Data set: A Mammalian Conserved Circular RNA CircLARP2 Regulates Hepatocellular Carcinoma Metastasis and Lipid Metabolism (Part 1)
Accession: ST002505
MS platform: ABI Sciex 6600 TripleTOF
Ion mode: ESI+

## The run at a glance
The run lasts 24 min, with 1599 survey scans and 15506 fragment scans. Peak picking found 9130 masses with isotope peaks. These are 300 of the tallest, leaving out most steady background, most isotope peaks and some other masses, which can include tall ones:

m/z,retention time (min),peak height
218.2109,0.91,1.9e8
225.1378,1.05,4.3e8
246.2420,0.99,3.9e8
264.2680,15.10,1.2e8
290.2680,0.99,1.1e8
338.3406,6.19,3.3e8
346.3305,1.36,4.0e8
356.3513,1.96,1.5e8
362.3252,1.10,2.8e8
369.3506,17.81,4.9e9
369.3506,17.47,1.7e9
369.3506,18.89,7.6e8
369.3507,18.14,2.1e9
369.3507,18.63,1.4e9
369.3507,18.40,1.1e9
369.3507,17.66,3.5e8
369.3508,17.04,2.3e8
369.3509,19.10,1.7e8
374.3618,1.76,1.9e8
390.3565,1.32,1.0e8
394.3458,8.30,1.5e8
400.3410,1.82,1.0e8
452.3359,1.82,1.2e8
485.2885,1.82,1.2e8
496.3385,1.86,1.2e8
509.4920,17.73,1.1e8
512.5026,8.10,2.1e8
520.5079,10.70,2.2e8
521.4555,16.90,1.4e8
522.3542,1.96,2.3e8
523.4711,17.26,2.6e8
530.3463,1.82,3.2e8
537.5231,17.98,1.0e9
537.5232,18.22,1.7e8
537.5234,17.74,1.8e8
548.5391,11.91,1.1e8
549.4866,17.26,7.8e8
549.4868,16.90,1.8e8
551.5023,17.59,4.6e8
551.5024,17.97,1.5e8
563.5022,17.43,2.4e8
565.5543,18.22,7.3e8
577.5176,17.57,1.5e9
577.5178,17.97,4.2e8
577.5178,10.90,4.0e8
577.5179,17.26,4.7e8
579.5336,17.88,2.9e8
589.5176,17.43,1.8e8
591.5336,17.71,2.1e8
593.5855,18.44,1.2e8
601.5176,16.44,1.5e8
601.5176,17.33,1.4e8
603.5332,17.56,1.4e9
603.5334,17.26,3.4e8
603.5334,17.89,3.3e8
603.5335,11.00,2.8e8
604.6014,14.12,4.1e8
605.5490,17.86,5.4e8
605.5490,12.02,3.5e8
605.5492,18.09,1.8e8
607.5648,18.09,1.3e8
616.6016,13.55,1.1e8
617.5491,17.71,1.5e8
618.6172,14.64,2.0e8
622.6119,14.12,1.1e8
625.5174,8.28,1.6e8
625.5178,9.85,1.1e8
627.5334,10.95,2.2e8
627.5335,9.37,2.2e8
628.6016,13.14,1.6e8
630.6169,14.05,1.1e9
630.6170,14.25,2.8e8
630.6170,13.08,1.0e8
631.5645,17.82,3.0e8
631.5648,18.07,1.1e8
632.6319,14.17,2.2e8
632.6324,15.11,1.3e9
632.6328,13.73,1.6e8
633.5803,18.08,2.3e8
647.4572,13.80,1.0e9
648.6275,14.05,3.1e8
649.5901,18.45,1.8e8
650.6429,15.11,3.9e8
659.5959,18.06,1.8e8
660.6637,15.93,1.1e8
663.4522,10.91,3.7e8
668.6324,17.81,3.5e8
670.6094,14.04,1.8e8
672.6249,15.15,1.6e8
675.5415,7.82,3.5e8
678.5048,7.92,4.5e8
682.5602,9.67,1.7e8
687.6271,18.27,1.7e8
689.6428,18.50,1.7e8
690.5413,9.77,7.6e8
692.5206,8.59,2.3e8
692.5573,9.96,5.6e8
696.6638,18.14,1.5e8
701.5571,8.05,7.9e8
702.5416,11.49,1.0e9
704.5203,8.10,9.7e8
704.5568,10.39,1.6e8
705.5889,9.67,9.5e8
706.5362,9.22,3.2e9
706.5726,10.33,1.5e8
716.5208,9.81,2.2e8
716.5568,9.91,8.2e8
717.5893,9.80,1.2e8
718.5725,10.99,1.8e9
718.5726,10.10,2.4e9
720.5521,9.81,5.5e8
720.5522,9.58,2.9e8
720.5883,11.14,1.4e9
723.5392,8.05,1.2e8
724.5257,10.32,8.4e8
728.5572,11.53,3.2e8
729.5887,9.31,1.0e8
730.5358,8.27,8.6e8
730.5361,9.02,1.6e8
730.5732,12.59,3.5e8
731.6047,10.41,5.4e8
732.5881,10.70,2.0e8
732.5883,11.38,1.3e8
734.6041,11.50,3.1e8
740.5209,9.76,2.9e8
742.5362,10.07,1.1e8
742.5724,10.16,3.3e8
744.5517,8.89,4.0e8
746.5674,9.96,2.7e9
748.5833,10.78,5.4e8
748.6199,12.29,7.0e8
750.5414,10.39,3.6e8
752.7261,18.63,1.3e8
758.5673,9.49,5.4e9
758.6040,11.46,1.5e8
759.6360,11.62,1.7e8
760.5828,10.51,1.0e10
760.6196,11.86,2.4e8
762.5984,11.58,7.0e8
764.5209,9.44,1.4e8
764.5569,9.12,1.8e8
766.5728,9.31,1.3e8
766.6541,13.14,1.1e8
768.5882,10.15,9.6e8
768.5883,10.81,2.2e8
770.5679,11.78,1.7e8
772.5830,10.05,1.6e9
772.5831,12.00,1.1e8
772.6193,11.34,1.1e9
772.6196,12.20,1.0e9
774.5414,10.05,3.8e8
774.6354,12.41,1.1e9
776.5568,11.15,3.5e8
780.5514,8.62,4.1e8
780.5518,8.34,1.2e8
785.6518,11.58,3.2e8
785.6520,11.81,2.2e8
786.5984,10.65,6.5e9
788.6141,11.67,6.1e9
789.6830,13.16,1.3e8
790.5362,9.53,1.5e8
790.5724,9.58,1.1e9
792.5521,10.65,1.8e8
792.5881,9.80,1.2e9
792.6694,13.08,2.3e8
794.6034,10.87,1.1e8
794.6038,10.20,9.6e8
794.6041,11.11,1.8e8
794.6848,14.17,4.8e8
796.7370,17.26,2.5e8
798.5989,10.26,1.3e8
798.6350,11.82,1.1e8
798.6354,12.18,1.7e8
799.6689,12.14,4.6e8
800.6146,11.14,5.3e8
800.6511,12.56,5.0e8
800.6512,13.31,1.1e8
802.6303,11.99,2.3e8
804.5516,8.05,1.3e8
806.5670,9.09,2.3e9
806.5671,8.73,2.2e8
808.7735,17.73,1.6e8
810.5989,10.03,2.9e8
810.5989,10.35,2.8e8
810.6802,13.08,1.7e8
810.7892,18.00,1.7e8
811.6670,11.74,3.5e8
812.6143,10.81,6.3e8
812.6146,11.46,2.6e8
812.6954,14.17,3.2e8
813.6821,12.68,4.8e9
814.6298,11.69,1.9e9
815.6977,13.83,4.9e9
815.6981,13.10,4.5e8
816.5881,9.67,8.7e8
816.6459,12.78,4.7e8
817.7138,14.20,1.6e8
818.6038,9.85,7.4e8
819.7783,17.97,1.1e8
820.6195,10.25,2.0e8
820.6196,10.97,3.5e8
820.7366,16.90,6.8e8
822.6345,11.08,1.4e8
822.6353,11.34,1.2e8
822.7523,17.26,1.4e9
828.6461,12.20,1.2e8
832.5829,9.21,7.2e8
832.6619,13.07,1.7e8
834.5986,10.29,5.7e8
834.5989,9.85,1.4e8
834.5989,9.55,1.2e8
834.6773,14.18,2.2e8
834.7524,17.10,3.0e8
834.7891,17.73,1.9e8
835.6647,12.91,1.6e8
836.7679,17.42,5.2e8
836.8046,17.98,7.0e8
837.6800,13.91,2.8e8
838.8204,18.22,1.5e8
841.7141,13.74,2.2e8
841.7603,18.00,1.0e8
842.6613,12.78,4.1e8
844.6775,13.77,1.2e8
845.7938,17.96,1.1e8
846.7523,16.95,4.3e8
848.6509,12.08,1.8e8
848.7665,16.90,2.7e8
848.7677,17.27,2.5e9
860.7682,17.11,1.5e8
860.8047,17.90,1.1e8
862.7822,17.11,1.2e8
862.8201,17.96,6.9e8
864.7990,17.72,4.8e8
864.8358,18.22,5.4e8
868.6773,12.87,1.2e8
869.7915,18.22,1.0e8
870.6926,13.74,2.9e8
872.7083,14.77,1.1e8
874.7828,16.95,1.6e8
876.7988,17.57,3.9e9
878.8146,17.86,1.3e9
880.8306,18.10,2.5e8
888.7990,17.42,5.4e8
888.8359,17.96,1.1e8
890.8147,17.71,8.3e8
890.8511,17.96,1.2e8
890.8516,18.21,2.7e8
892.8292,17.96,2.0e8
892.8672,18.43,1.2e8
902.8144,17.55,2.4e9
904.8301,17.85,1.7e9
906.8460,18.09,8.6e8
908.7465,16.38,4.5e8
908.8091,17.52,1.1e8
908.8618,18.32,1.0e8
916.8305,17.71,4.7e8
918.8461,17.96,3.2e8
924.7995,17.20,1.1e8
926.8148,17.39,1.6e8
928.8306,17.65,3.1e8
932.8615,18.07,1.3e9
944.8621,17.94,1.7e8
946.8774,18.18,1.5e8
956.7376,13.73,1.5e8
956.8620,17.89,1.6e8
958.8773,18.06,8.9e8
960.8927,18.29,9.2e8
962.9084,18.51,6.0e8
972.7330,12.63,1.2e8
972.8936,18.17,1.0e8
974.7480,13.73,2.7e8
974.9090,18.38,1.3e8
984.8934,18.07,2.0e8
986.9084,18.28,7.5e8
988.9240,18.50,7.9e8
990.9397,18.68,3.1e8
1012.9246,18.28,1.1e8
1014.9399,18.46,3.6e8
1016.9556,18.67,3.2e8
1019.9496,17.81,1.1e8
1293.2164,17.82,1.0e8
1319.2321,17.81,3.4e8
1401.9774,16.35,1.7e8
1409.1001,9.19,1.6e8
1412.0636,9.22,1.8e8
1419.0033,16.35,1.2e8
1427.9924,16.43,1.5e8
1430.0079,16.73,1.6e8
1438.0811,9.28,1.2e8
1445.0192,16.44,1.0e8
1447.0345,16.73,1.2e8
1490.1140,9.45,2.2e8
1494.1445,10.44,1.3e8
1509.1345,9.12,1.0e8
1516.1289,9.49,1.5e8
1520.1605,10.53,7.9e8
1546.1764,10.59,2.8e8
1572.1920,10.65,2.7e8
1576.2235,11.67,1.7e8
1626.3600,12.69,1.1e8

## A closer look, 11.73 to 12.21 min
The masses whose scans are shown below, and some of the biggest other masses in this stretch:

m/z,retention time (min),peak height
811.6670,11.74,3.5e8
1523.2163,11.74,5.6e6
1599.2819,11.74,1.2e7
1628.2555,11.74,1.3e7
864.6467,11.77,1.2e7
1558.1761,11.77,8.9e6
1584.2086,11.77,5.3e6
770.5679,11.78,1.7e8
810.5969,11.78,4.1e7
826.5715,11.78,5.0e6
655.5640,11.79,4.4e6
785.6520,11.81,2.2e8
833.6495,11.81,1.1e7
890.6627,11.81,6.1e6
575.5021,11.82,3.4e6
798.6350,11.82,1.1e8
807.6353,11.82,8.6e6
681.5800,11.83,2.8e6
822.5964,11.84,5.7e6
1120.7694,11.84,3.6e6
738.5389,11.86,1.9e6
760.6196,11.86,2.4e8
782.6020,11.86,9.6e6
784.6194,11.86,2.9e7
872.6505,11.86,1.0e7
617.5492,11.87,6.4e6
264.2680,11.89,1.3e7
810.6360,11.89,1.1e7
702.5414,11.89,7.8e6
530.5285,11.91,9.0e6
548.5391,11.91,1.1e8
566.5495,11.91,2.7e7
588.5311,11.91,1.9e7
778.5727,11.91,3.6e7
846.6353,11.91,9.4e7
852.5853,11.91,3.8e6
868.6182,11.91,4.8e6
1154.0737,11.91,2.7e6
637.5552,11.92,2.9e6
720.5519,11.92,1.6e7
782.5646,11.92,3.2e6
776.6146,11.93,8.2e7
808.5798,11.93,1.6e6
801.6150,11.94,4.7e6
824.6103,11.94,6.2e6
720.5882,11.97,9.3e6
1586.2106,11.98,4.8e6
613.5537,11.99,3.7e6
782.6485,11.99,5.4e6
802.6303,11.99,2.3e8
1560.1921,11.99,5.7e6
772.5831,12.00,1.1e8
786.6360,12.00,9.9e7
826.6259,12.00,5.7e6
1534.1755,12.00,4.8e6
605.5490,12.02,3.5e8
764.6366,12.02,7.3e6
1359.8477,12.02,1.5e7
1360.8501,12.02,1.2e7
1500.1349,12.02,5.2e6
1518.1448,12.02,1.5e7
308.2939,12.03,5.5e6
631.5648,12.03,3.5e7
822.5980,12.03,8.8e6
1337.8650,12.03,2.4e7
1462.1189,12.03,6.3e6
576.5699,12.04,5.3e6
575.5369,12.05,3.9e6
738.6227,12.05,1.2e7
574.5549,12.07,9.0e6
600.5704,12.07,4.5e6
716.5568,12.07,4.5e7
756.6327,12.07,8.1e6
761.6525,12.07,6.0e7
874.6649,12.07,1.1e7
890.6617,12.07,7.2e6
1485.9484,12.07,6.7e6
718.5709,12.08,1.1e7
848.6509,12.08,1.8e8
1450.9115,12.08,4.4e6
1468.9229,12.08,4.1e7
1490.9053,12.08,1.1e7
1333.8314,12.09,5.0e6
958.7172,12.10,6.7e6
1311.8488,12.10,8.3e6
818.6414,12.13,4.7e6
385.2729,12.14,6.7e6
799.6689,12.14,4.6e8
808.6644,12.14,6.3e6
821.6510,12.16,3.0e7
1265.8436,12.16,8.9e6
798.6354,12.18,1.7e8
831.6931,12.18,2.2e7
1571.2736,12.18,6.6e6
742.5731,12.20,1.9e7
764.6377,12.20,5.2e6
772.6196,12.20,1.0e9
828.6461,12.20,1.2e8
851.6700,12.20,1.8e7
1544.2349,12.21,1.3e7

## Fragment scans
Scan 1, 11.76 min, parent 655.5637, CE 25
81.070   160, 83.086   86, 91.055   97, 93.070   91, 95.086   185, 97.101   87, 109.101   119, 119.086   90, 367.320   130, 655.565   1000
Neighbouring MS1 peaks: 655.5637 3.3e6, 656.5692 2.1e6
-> Likely formula C43H76O5 ([M+H-H2O]+, ion C43H75O4+). Estimated probability 0.87.
Assigned peaks: 81.070 C6H9+ | 83.086 C6H11+ | 91.055 C7H7+ | 93.070 C7H9+ | 95.086 C7H11+ | 97.101 C7H13+ | 109.101 C8H13+ | 119.086 C9H11+ | 367.320 C23H43O3+ | 655.565 C43H75O4+ (precursor)

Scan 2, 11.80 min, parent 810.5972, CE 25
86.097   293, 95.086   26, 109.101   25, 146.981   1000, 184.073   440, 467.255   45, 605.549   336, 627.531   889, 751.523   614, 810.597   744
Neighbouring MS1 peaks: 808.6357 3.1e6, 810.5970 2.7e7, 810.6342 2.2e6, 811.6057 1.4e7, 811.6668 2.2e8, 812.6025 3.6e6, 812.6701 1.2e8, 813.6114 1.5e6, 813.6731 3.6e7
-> By mass alone: 86.097 C5H12N+. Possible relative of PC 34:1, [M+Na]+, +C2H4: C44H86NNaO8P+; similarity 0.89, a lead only.

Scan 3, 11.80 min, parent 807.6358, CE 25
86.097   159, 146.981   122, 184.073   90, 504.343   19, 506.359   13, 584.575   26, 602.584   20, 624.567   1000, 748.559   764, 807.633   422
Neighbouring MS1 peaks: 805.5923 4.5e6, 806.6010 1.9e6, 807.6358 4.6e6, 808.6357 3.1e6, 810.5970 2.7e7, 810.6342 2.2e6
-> Ion formula C45H89N2NaO6P+; adduct and structure open.

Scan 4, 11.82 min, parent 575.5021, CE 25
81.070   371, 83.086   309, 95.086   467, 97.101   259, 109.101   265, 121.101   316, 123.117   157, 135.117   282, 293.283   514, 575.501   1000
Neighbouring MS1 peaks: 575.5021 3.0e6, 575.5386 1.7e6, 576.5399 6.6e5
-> Ion formula probably C37H67O4+.
Assigned peaks: 81.070 C6H9+ | 83.086 C6H11+ | 95.086 C7H11+ | 97.101 C7H13+ | 109.101 C8H13+ | 121.101 C9H13+ | 123.117 C9H15+ | 135.117 C10H15+ | 293.283 C20H37O+ | 575.501 C37H67O4+ (precursor)

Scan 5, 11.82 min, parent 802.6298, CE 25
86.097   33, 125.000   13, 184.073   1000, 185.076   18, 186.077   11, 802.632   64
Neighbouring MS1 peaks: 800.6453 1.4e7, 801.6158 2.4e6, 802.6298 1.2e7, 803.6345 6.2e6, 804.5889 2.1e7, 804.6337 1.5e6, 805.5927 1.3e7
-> [M+H]+ of PC 37:1, C45H88NO8P (rule-based lipid annotation).
Assigned peaks: 184.073 C5H15NO4P+ | 802.632 C45H89NO8P+ (precursor)

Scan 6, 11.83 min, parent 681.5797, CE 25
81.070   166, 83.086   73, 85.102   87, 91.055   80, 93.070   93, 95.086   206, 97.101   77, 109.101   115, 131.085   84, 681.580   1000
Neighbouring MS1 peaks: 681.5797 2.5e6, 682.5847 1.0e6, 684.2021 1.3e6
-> Ion formula C43H78NaO4+; adduct and structure open. Another ion of the same compound would help confirm this. Estimated probability 0.95.
Assigned peaks: 81.070 C6H9+ | 83.086 C6H11+ | 85.102 C6H13+ | 91.055 C7H7+ | 93.070 C7H9+ | 95.086 C7H11+ | 97.101 C7H13+ | 109.101 C8H13+ | 131.085 C10H11+ | 681.580 C43H78NaO4+ (precursor)

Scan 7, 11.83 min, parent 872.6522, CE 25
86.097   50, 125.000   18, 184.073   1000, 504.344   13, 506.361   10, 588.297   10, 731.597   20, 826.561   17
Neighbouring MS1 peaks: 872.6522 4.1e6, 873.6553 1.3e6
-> Level 3: PC O-44:8 | C52H90NO7P | [M+H]+.
Assigned peaks: 86.097 C5H12N+ | 184.073 C5H15NO4P+

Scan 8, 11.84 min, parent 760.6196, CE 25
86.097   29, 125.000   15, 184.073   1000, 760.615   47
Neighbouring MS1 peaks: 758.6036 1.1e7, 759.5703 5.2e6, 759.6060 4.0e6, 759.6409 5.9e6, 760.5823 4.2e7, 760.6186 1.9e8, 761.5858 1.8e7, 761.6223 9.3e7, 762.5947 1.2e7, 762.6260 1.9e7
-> Lipid PC O-35:1 (C43H86NO7P, [M+H]+); chains and positions are not fixed. Estimated probability 0.93.
Assigned peaks: 184.073 C5H15NO4P+ | 760.615 C43H87NO7P+ (precursor)

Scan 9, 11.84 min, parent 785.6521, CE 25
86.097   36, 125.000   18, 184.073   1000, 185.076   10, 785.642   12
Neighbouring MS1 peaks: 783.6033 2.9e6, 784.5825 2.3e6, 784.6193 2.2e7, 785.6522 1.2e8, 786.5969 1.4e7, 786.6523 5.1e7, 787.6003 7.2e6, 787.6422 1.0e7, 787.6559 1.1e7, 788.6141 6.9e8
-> Lipid SM 40:2;O2 (C45H89N2O6P, [M+H]+); chains and positions are not fixed. Estimated probability 0.96.
Assigned peaks: 184.073 C5H15NO4P+

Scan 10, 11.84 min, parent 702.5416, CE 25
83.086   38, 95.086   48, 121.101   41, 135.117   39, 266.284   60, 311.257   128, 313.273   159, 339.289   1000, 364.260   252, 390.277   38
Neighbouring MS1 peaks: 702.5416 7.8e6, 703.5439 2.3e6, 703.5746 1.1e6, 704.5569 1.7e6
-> Likely formula C39H76NO7P ([M+H]+, ion C39H77NO7P+). Estimated probability 0.99. Likely class: Glycerophospholipids.
Assigned peaks: 95.086 C7H11+ | 121.101 C9H13+ | 266.284 C18H36N+ | 311.257 C19H35O3+ | 313.273 C19H37O3+ | 339.289 C21H39O3+ | 364.260 C18H39NO4P+

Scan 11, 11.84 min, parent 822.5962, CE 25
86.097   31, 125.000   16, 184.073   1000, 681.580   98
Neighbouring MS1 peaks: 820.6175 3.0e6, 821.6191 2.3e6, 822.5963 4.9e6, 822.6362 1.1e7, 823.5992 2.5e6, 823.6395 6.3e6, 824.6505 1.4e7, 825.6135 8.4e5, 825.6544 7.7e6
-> Ion formula probably C47H85NO8P+. Estimated probability 0.90. Likely class: Glycerophospholipids. The spectrum may be mixed.
Assigned peaks: 184.073 C5H15NO4P+

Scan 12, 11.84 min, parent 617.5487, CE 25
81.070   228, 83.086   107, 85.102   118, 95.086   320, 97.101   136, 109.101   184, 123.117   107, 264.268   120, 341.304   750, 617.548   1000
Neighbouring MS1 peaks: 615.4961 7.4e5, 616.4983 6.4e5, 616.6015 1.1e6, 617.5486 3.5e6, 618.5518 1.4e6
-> Ion formula C40H73O4+; adduct and structure open. Estimated probability 0.98.
Assigned peaks: 81.070 C6H9+ | 83.086 C6H11+ | 85.102 C6H13+ | 95.086 C7H11+ | 97.101 C7H13+ | 109.101 C8H13+ | 123.117 C9H15+ | 341.304 C21H41O3+ | 617.548 C40H73O4+ (precursor)

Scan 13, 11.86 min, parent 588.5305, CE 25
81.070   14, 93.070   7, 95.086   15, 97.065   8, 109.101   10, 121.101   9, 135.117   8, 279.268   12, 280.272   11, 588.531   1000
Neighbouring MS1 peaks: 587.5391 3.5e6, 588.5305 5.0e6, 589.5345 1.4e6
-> A weak lead: Cer 36:1;O2, C36H71NO3, [M+Na]+. Another ion of the same compound would help confirm this. Estimated probability 0.67.
Assigned peaks: 81.070 C6H9+ | 93.070 C7H9+ | 95.086 C7H11+ | 97.065 C6H9O+ | 109.101 C8H13+ | 121.101 C9H13+ | 135.117 C10H15+ | 279.268 C19H35O+ | 588.531 C36H71NNaO3+ (precursor)

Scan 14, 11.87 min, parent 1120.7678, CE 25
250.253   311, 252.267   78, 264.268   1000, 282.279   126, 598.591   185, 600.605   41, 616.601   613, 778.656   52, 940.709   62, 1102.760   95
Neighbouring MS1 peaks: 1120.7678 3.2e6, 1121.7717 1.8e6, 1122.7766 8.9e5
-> Likely formula C59H109NO18 ([M+H]+, ion C59H110NO18+). Estimated probability 0.94. Likely class: Sphingolipids.
Ranked candidates for C59H109NO18 [M+H]+: 7% CCCCCCCCC=CCCCCCCCCCCCCC(=O)NC(COC1OC(CO)C(OC2OC(CO)C(OC3OC(CO)C(O)C(O)C3O)C(O)C2O)C(O)C1O)C(O)C=CCCCCCCCCCCCCC (in silico) | 5% CCCCCCCCC=CCCCCCCCCCCCCCC(=O)NC(COC1OC(CO)C(OC2OC(CO)C(OC3OC(CO)C(O)C(O)C3O)C(O)C2O)C(O)C1O)C(O)C=CCCCCCCCCCCCC (in silico) | 88% none of these
Assigned peaks: 250.253 C17H32N+ | 264.268 C18H34N+ | 282.279 C18H36NO+ | 778.656 C47H88NO7+ | 940.709 C53H98NO12+ | 1102.760 C59H108NO17+ (loss of H2O)

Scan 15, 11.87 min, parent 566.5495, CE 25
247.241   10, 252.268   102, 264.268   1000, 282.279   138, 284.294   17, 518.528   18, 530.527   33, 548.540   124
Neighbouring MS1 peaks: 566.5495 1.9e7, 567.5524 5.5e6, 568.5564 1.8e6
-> Comes out with scan 13, and together they fit one molecule, C36H71NO3, as [M+Na]+ there and [M+H]+ here. [M+H]+ of Cer 18:1;O2/18:0, C36H71NO3 (rule-based lipid annotation).
Assigned peaks: 252.268 C17H34N+ | 264.268 C18H34N+ | 282.279 C18H36NO+ | 548.540 C36H70NO2+ (loss of H2O)

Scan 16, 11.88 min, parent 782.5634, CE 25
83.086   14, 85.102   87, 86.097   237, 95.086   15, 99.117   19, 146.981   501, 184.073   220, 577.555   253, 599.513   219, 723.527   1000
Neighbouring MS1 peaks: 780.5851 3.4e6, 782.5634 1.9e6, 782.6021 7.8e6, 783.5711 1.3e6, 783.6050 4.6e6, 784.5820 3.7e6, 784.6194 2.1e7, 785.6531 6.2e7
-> Ion formula probably C42H82NNaO8P+. This scan alone may not settle the call. The spectrum may be mixed.

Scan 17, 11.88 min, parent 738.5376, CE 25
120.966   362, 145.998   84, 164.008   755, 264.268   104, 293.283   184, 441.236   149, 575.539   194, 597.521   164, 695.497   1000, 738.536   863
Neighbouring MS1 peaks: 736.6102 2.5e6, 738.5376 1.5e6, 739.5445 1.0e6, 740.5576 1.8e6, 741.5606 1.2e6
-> Losses from the precursor: C2H8NO4P to 597.521.

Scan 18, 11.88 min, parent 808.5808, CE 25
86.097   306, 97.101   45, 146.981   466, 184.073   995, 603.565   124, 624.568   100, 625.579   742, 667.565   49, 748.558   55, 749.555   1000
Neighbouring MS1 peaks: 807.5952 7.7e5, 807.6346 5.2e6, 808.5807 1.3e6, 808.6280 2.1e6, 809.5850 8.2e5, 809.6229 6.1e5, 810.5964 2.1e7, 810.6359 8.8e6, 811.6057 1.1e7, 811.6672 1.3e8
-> Ion formula C44H84NNaO8P+; adduct and structure open. Estimated probability 0.98. Likely class: Glycerophospholipids. Another ion of the same compound would help confirm this. The spectrum may be mixed.
Assigned peaks: 86.097 C5H12N+ | 97.101 C7H13+ | 146.981 C2H5NaO4P+ | 624.568 C40H75NNaO2+ | 625.579 C39H77O5+

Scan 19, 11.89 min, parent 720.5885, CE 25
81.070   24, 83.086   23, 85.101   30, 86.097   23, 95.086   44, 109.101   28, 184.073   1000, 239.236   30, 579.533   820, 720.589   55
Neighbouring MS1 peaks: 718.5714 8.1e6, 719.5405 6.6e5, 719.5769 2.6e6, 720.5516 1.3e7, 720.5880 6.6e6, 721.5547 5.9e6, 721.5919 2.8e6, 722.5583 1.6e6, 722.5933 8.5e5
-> Likely formula C40H82NO7P ([M+H]+, ion C40H83NO7P+). Estimated probability 0.82. Likely class: Glycerophospholipids. The spectrum may be mixed.
Assigned peaks: 95.086 C7H11+ | 184.073 C5H15NO4P+ | 720.589 C40H83NO7P+ (precursor)

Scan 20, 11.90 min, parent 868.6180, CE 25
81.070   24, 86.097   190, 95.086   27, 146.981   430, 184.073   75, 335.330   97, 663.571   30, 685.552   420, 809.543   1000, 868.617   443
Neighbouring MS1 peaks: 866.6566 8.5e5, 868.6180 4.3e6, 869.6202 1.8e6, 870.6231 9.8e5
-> Ion formula C50H88NNaO7P+; adduct and structure open. Estimated probability 0.97. Likely class: Glycerophospholipids. Another ion of the same compound would help confirm this.
Assigned peaks: 86.097 C5H12N+ | 146.981 C2H5NaO4P+ | 335.330 C23H43O+ | 868.617 C50H88NNaO7P+ (precursor)

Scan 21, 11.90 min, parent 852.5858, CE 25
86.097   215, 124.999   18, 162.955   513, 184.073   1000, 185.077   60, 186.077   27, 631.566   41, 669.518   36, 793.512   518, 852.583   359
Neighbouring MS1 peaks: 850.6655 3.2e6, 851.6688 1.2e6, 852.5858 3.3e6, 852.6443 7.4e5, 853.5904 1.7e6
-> Probably PC 38:2, C46H88NO8P, as [M+K]+. Another ion of the same compound would help confirm this. Estimated probability 0.88.
Assigned peaks: 86.097 C5H12N+ | 162.955 C2H5KO4P+ | 631.566 C41H75O4+ | 852.583 C46H88KNO8P+ (precursor)

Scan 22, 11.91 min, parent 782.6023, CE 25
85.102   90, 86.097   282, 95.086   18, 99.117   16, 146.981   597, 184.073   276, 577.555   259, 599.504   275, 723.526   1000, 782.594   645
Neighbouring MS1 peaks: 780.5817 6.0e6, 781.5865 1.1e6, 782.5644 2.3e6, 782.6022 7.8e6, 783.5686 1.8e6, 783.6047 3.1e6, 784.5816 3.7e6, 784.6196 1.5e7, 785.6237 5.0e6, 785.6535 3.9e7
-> Comes out with scan 8, and together they fit one molecule, C43H86NO7P, as [M+H]+ there and [M+Na]+ here. Going by this scan only: By mass alone: 86.097 C5H12N+, 85.102 C6H13+.

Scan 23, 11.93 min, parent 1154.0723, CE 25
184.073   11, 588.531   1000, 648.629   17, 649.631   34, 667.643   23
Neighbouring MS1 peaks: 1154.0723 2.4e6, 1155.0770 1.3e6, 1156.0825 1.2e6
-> Appears at about the same time as scan 15, and together they fit one molecule, C36H71NO3, as [M+H]+ there and [2M+Na]+ here. The ion is then C72H142N2NaO6+.

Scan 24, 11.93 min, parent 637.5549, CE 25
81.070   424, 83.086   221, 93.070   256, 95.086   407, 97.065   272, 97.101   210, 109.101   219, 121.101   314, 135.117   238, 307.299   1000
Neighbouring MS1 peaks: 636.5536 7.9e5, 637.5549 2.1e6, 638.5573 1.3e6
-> Ion formula probably C43H73O3+.
Assigned peaks: 81.070 C6H9+ | 83.086 C6H11+ | 93.070 C7H9+ | 95.086 C7H11+ | 97.065 C6H9O+ | 97.101 C7H13+ | 109.101 C8H13+ | 121.101 C9H13+ | 135.117 C10H15+ | 307.299 C21H39O+

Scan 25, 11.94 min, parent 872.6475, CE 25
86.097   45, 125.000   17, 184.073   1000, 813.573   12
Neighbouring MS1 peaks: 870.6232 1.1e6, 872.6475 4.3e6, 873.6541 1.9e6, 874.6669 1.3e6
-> Ion formula probably C50H92NNaO7P+. Another ion of the same compound would help confirm this. Estimated probability 0.88.
Assigned peaks: 86.097 C5H12N+

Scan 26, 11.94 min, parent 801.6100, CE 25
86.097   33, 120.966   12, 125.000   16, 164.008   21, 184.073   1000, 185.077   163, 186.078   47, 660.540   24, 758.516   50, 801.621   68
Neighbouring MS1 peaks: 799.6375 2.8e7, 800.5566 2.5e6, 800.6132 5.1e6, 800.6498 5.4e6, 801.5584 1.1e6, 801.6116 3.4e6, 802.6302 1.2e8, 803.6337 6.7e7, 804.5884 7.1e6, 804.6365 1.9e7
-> A weak lead: PC 34:1, C42H82NO8P, [M+CH3CN+H]+. Another ion of the same compound would help confirm this. Estimated probability 0.55.
Assigned peaks: 184.073 C5H15NO4P+ | 801.621 C44H86N2O8P+ (precursor)

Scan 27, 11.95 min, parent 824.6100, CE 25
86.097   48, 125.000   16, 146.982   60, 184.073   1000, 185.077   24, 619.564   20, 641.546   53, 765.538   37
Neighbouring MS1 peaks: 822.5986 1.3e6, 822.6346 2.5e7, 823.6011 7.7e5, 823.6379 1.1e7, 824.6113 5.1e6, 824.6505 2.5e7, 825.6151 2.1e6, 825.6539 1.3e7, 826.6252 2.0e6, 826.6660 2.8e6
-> Ion formula probably C45H88NNaO8P+. Another ion of the same compound would help confirm this. Estimated probability 0.76. The spectrum may be mixed.
Assigned peaks: 86.097 C5H12N+ | 146.982 C2H5NaO4P+ | 641.546 C40H74NaO4+

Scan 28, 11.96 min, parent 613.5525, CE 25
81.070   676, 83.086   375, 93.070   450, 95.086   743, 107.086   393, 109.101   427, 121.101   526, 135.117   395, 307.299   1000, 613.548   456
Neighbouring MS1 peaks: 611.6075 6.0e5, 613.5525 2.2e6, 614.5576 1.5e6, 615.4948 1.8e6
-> Ion formula probably C41H73O3+. Another ion of the same compound would help confirm this. Estimated probability 0.84.
Assigned peaks: 81.070 C6H9+ | 83.086 C6H11+ | 93.070 C7H9+ | 95.086 C7H11+ | 107.086 C8H11+ | 109.101 C8H13+ | 121.101 C9H13+ | 135.117 C10H15+ | 307.299 C21H39O+

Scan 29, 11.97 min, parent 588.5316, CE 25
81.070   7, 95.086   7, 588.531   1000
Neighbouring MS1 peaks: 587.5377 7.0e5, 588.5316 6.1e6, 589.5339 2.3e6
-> Elutes with scan 15, and the two masses fit one molecule, C36H71NO3, as [M+H]+ there and [M+Na]+ here. A weak lead: Cer 36:1;O2, C36H71NO3, [M+Na]+. Another ion of the same compound would help confirm this. Estimated probability 0.67.
Assigned peaks: 81.070 C6H9+ | 95.086 C7H11+ | 588.531 C36H71NNaO3+ (precursor)

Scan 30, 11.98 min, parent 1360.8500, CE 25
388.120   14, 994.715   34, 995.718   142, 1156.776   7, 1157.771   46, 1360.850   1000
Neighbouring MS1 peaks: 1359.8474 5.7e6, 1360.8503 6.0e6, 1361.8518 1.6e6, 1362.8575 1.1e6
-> Ion formula probably C68H124N2NaO23+. What was isolated is the M+1 isotope of that ion. Estimated probability 0.70.

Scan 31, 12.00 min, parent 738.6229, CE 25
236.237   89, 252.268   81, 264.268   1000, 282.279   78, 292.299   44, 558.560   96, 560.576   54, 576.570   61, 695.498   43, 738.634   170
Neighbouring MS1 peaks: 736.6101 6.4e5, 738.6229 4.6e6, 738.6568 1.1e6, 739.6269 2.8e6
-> Probably HexCer 38:1;O2, C44H85NO8, as [M+H-H2O]+. Estimated probability 0.82.
Assigned peaks: 236.237 C16H30N+ | 252.268 C17H34N+ | 264.268 C18H34N+ | 282.279 C18H36NO+ | 558.560 C38H72NO+ | 560.576 C38H74NO+ | 576.570 C38H74NO2+ | 738.634 C44H84NO7+ (precursor)

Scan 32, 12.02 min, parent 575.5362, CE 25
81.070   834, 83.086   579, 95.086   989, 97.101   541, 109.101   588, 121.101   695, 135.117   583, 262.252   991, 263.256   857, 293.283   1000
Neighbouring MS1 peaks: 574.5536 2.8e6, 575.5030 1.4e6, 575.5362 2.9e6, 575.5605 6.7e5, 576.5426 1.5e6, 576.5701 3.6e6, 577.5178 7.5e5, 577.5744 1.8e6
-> By mass alone: 135.117 C10H15+, 121.101 C9H13+, 109.101 C8H13+, 97.101 C7H13+, 95.086 C7H11+, 83.086 C6H11+, 81.070 C6H9+.

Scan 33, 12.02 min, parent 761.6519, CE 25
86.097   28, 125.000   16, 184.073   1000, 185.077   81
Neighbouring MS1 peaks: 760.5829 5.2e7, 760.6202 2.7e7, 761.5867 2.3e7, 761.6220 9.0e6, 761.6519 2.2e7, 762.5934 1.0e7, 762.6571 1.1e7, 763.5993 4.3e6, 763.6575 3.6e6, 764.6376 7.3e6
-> Likely formula C43H89N2O6P ([M+H]+, ion C43H90N2O6P+). Estimated probability 0.88. The spectrum may be mixed.
Assigned peaks: 184.073 C5H15NO4P+

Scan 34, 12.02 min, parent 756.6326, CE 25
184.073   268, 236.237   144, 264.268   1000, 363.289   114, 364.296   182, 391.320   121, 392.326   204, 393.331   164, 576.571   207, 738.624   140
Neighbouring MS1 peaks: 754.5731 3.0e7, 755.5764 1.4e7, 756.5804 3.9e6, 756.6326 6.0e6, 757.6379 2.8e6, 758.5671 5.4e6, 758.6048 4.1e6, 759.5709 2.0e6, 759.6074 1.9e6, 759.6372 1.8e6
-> Elutes with scan 31, and together they fit one molecule, C44H85NO8, as [M+H-H2O]+ there and [M+H]+ here. [M+H]+ of HexCer 18:1;O2/20:0, C44H85NO8 (rule-based lipid annotation). Double-bond positions are not determined.
Assigned peaks: 236.237 C16H30N+ | 264.268 C18H34N+ | 363.289 C23H39O3+ | 391.320 C25H43O3+ | 576.571 C38H74NO2+ | 738.624 C44H84NO7+ (loss of H2O)

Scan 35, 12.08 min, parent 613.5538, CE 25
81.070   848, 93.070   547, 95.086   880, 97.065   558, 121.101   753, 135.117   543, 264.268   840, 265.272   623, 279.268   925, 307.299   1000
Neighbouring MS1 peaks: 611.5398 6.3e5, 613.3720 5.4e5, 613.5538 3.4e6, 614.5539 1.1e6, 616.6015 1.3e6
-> Ion formula probably C41H73O3+.
Assigned peaks: 81.070 C6H9+ | 93.070 C7H9+ | 95.086 C7H11+ | 97.065 C6H9O+ | 121.101 C9H13+ | 135.117 C10H15+ | 279.268 C19H35O+ | 307.299 C21H39O+

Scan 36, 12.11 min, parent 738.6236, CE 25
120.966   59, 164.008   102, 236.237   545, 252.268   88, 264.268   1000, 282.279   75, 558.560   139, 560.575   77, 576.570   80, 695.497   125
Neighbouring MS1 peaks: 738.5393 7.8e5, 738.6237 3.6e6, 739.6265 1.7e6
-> Likely formula C44H85NO8 ([M+H-H2O]+, ion C44H84NO7+). Estimated probability 0.88. Likely class: Sphingolipids.
Assigned peaks: 236.237 C16H30N+ | 252.268 C17H34N+ | 264.268 C18H34N+ | 282.279 C18H36NO+ | 558.560 C38H72NO+ | 560.575 C38H74NO+

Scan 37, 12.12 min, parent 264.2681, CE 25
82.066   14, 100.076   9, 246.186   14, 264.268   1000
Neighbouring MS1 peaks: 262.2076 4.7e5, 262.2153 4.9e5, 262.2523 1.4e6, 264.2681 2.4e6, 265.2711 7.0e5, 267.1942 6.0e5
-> Ion formula probably C18H34N+. May be an in-source fragment.

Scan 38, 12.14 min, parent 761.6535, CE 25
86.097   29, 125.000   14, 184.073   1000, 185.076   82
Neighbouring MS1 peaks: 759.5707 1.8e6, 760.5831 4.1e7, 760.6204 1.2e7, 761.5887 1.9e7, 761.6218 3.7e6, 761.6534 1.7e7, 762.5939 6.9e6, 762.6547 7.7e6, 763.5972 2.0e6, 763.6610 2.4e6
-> Likely formula C43H89N2O6P ([M+H]+, ion C43H90N2O6P+). Estimated probability 0.88. The spectrum may be mixed.
Assigned peaks: 184.073 C5H15NO4P+

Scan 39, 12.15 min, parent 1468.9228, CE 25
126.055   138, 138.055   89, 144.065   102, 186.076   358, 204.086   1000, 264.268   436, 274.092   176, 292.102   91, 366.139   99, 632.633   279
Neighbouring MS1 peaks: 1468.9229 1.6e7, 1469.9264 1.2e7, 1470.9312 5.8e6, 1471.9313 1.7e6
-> Tentatively GM2 d18:1/24:0, CCCCCCCCCCCCCC=CC(O)C(COC1OC(CO)C(OC2OC(CO)C(OC3OC(CO)C(O)C(O)C3NC(C)=O)C(OC3(C(=O)O)CC(O)C(NC(C)=O)C(C(O)C(O)CO)O3)C2O)C(O)C1O)NC(=O)CCCCCCCCCCCCCCCCCCCCCCC or a related isomer (C73H133N3O26, [M+H]+). Estimated probability 0.53. Likely class: Sphingolipids.
Ranked candidates for C73H133N3O26 [M+H]+: 37% GM2 d18:1/24:0, CCCCCCCCCCCCCC=CC(O)C(COC1OC(CO)C(OC2OC(CO)C(OC3OC(CO)C(O)C(O)C3NC(C)=O)C(OC3(C(=O)O)CC(O)C(NC(C)=O)C(C(O)C(O)CO)O3)C2O)C(O)C1O)NC(=O)CCCCCCCCCCCCCCCCCCCCCCC | 63% none of these
Assigned peaks: 126.055 C6H8NO2+ | 138.055 C7H8NO2+ | 144.065 C6H10NO3+ | 186.076 C8H12NO4+ | 204.086 C8H14NO5+ | 264.268 C18H34N+ | 274.092 C11H16NO7+ | 366.139 C14H24NO10+

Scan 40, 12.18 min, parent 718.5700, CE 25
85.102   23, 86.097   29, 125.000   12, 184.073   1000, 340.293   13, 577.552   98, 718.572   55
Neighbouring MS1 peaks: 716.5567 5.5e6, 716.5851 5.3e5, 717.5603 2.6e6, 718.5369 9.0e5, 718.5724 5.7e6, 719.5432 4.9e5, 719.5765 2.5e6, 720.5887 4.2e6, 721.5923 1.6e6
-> Ion formula C40H81NO7P+; adduct and structure open. Estimated probability 0.98. Likely class: Glycerophospholipids.
Assigned peaks: 184.073 C5H15NO4P+ | 718.572 C40H81NO7P+ (precursor)

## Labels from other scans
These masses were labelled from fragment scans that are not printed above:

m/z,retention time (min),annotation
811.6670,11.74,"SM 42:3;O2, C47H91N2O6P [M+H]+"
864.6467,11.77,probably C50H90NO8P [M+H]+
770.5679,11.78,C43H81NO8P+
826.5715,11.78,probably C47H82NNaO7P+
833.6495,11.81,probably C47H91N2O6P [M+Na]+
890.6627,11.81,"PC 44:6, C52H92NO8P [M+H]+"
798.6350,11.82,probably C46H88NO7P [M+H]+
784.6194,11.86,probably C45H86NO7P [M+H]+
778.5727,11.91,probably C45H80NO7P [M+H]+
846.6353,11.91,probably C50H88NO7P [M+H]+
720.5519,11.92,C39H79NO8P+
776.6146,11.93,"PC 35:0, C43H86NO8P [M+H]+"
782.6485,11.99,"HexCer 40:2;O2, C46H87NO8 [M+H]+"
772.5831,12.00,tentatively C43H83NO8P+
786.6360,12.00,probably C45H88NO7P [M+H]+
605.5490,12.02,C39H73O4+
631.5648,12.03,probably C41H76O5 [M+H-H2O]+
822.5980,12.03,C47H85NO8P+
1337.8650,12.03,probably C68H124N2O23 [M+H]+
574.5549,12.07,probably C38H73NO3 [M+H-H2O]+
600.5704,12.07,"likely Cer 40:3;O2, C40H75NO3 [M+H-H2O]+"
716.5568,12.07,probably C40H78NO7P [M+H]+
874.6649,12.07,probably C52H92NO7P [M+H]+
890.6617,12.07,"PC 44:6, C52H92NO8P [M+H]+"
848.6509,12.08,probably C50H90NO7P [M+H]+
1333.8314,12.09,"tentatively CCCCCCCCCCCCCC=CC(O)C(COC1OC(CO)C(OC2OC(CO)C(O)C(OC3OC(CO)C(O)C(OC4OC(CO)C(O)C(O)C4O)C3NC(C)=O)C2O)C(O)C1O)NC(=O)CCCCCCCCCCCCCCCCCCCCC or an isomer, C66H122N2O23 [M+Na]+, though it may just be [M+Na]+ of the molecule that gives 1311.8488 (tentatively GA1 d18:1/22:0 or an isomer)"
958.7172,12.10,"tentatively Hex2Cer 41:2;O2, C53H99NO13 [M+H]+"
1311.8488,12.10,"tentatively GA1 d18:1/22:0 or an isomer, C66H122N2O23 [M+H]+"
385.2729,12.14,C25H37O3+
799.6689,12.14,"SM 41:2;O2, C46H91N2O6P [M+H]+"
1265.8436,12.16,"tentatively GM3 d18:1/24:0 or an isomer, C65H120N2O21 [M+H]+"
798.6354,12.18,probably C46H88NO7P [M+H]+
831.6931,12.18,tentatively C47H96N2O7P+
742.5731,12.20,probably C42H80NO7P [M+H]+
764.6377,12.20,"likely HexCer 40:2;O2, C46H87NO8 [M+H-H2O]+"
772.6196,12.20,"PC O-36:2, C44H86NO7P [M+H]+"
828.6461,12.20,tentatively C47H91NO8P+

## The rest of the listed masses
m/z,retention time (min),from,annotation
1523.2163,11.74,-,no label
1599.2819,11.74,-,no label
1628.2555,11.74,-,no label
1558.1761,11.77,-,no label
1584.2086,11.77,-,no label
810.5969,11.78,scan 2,no label
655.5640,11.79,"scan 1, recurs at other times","probably C43H76O5 [M+H-H2O]+ (perhaps background, or a peak's tail)"
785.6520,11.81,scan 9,"SM 40:2;O2, C45H89N2O6P [M+H]+"
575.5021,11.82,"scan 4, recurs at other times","tentatively C37H67O4+ (perhaps background, or a peak's tail)"
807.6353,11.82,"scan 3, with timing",probably [M+Na]+ of the molecule that gives 785.6520 (SM 40:2;O2)
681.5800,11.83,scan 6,probably C43H78NaO4+
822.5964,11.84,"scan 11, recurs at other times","tentatively C47H85NO8P+ (the spectrum may be mixed) (perhaps background, or a peak's tail)"
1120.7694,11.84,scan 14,probably C59H109NO18 [M+H]+
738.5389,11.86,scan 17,no label
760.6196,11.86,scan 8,"PC O-35:1, C43H86NO7P [M+H]+"
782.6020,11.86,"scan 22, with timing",probably [M+Na]+ of the molecule that gives 760.6196 (PC O-35:1)
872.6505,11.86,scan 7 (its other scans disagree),"PC O-44:8, C52H90NO7P [M+H]+"
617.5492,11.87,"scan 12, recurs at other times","C40H73O4+ (perhaps background, or a peak's tail)"
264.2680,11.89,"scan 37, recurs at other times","tentatively C18H34N+ (perhaps background, or a peak's tail)"
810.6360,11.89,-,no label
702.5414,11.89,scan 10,probably C39H76NO7P [M+H]+
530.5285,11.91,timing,probably [M+H-2H2O]+ of the molecule that gives 566.5495 (Cer 18:1;O2/18:0)
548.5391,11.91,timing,probably [M+H-H2O]+ of the molecule that gives 566.5495 (Cer 18:1;O2/18:0)
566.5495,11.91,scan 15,"Cer 18:1;O2/18:0, C36H71NO3 [M+H]+"
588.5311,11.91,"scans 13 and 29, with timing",probably [M+Na]+ of the molecule that gives 566.5495 (Cer 18:1;O2/18:0)
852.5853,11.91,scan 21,"likely PC 38:2, C46H88NO8P [M+K]+"
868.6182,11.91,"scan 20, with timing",probably [M+Na]+ of the molecule that gives 846.6353 (C50H88NO7P)
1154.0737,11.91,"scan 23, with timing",probably [2M+Na]+ of the molecule that gives 566.5495 (Cer 18:1;O2/18:0)
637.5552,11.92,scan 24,tentatively C43H73O3+
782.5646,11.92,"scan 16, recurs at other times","tentatively C42H82NNaO8P+ (the spectrum may be mixed) (perhaps background, or a peak's tail)"
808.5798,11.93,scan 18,probably C44H84NNaO8P+ (the spectrum may be mixed)
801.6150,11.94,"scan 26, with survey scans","probably an isotope peak of 800.6104, and not the ion that its scan alone suggests"
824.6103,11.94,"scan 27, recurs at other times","tentatively C45H88NNaO8P+ (the spectrum may be mixed) (perhaps background, or a peak's tail)"
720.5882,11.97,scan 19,probably C40H82NO7P [M+H]+ (the spectrum may be mixed)
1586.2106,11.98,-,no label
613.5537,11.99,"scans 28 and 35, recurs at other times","tentatively C41H73O3+ (perhaps background, or a peak's tail)"
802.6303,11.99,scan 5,"PC 37:1, C45H88NO8P [M+H]+"
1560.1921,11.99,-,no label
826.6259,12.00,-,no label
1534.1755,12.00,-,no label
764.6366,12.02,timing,probably [M+H-H2O]+ of the molecule that gives 782.6485 (HexCer 40:2;O2)
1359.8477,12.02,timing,probably [M+Na]+ of the molecule that gives 1337.8650 (C68H124N2O23)
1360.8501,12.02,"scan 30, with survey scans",probably an isotope peak of 1359.8477
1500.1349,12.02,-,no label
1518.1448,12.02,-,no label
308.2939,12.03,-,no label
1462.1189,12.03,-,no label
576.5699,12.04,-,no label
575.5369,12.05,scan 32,no label
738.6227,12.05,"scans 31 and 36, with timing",probably [M+H-H2O]+ of the molecule that gives 756.6327 (HexCer 18:1;O2/20:0)
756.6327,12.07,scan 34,"HexCer 18:1;O2/20:0, C44H85NO8 [M+H]+"
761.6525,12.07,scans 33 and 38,probably C43H89N2O6P [M+H]+ (the spectrum may be mixed)
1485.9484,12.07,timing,probably [M+NH4]+ of the molecule that gives 1468.9229 (tentatively GM2 d18:1/24:0 or an isomer)
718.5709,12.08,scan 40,C40H81NO7P+
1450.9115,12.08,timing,probably [M+H-H2O]+ of the molecule that gives 1468.9229 (tentatively GM2 d18:1/24:0 or an isomer)
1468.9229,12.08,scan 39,"tentatively GM2 d18:1/24:0 or an isomer, C73H133N3O26 [M+H]+"
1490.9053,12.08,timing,probably [M+Na]+ of the molecule that gives 1468.9229 (tentatively GM2 d18:1/24:0 or an isomer)
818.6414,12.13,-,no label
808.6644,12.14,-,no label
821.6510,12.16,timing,probably [M+Na]+ of the molecule that gives 799.6689 (SM 41:2;O2)
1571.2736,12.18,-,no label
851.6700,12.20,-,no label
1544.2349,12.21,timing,probably [2M+H]+ of the molecule that gives 772.6196 (PC O-36:2)

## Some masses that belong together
- At 11.81 min, 2 masses probably come from one molecule, SM 40:2;O2 (C45H89N2O6P): 785.6520 [M+H]+ and 807.6353 [M+Na]+.
- At 11.86 min, 2 masses probably come from one molecule, PC O-35:1 (C43H86NO7P): 760.6196 [M+H]+ and 782.6020 [M+Na]+.
- At 11.91 min, 5 masses probably come from one molecule, Cer 18:1;O2/18:0 (C36H71NO3): 566.5495 [M+H]+, 588.5311 [M+Na]+, 548.5391 [M+H-H2O]+, 530.5285 [M+H-2H2O]+ and 1154.0737 [2M+Na]+.
- At 11.91 min, 2 masses probably come from one molecule, C50H88NO7P: 846.6353 [M+H]+ and 868.6182 [M+Na]+.
- At 11.99 min, 2 masses probably come from one molecule, HexCer 40:2;O2 (C46H87NO8): 782.6485 [M+H]+ and 764.6366 [M+H-H2O]+.
- At 12.03 min, 2 masses probably come from one molecule, C68H124N2O23: 1337.8650 [M+H]+ and 1359.8477 [M+Na]+.
- At 12.07 min, 2 masses probably come from one molecule, HexCer 18:1;O2/20:0 (C44H85NO8): 756.6327 [M+H]+ and 738.6227 [M+H-H2O]+.
- At 12.08 min, 4 masses probably come from one molecule, tentatively GM2 d18:1/24:0 or an isomer (C73H133N3O26): 1468.9229 [M+H]+, 1490.9053 [M+Na]+, 1485.9484 [M+NH4]+ and 1450.9115 [M+H-H2O]+.
- At 12.14 min, 2 masses probably come from one molecule, SM 41:2;O2 (C46H91N2O6P): 799.6689 [M+H]+ and 821.6510 [M+Na]+.
- At 12.20 min, 2 masses probably come from one molecule, PC O-36:2 (C44H86NO7P): 772.6196 [M+H]+ and 1544.2349 [2M+H]+.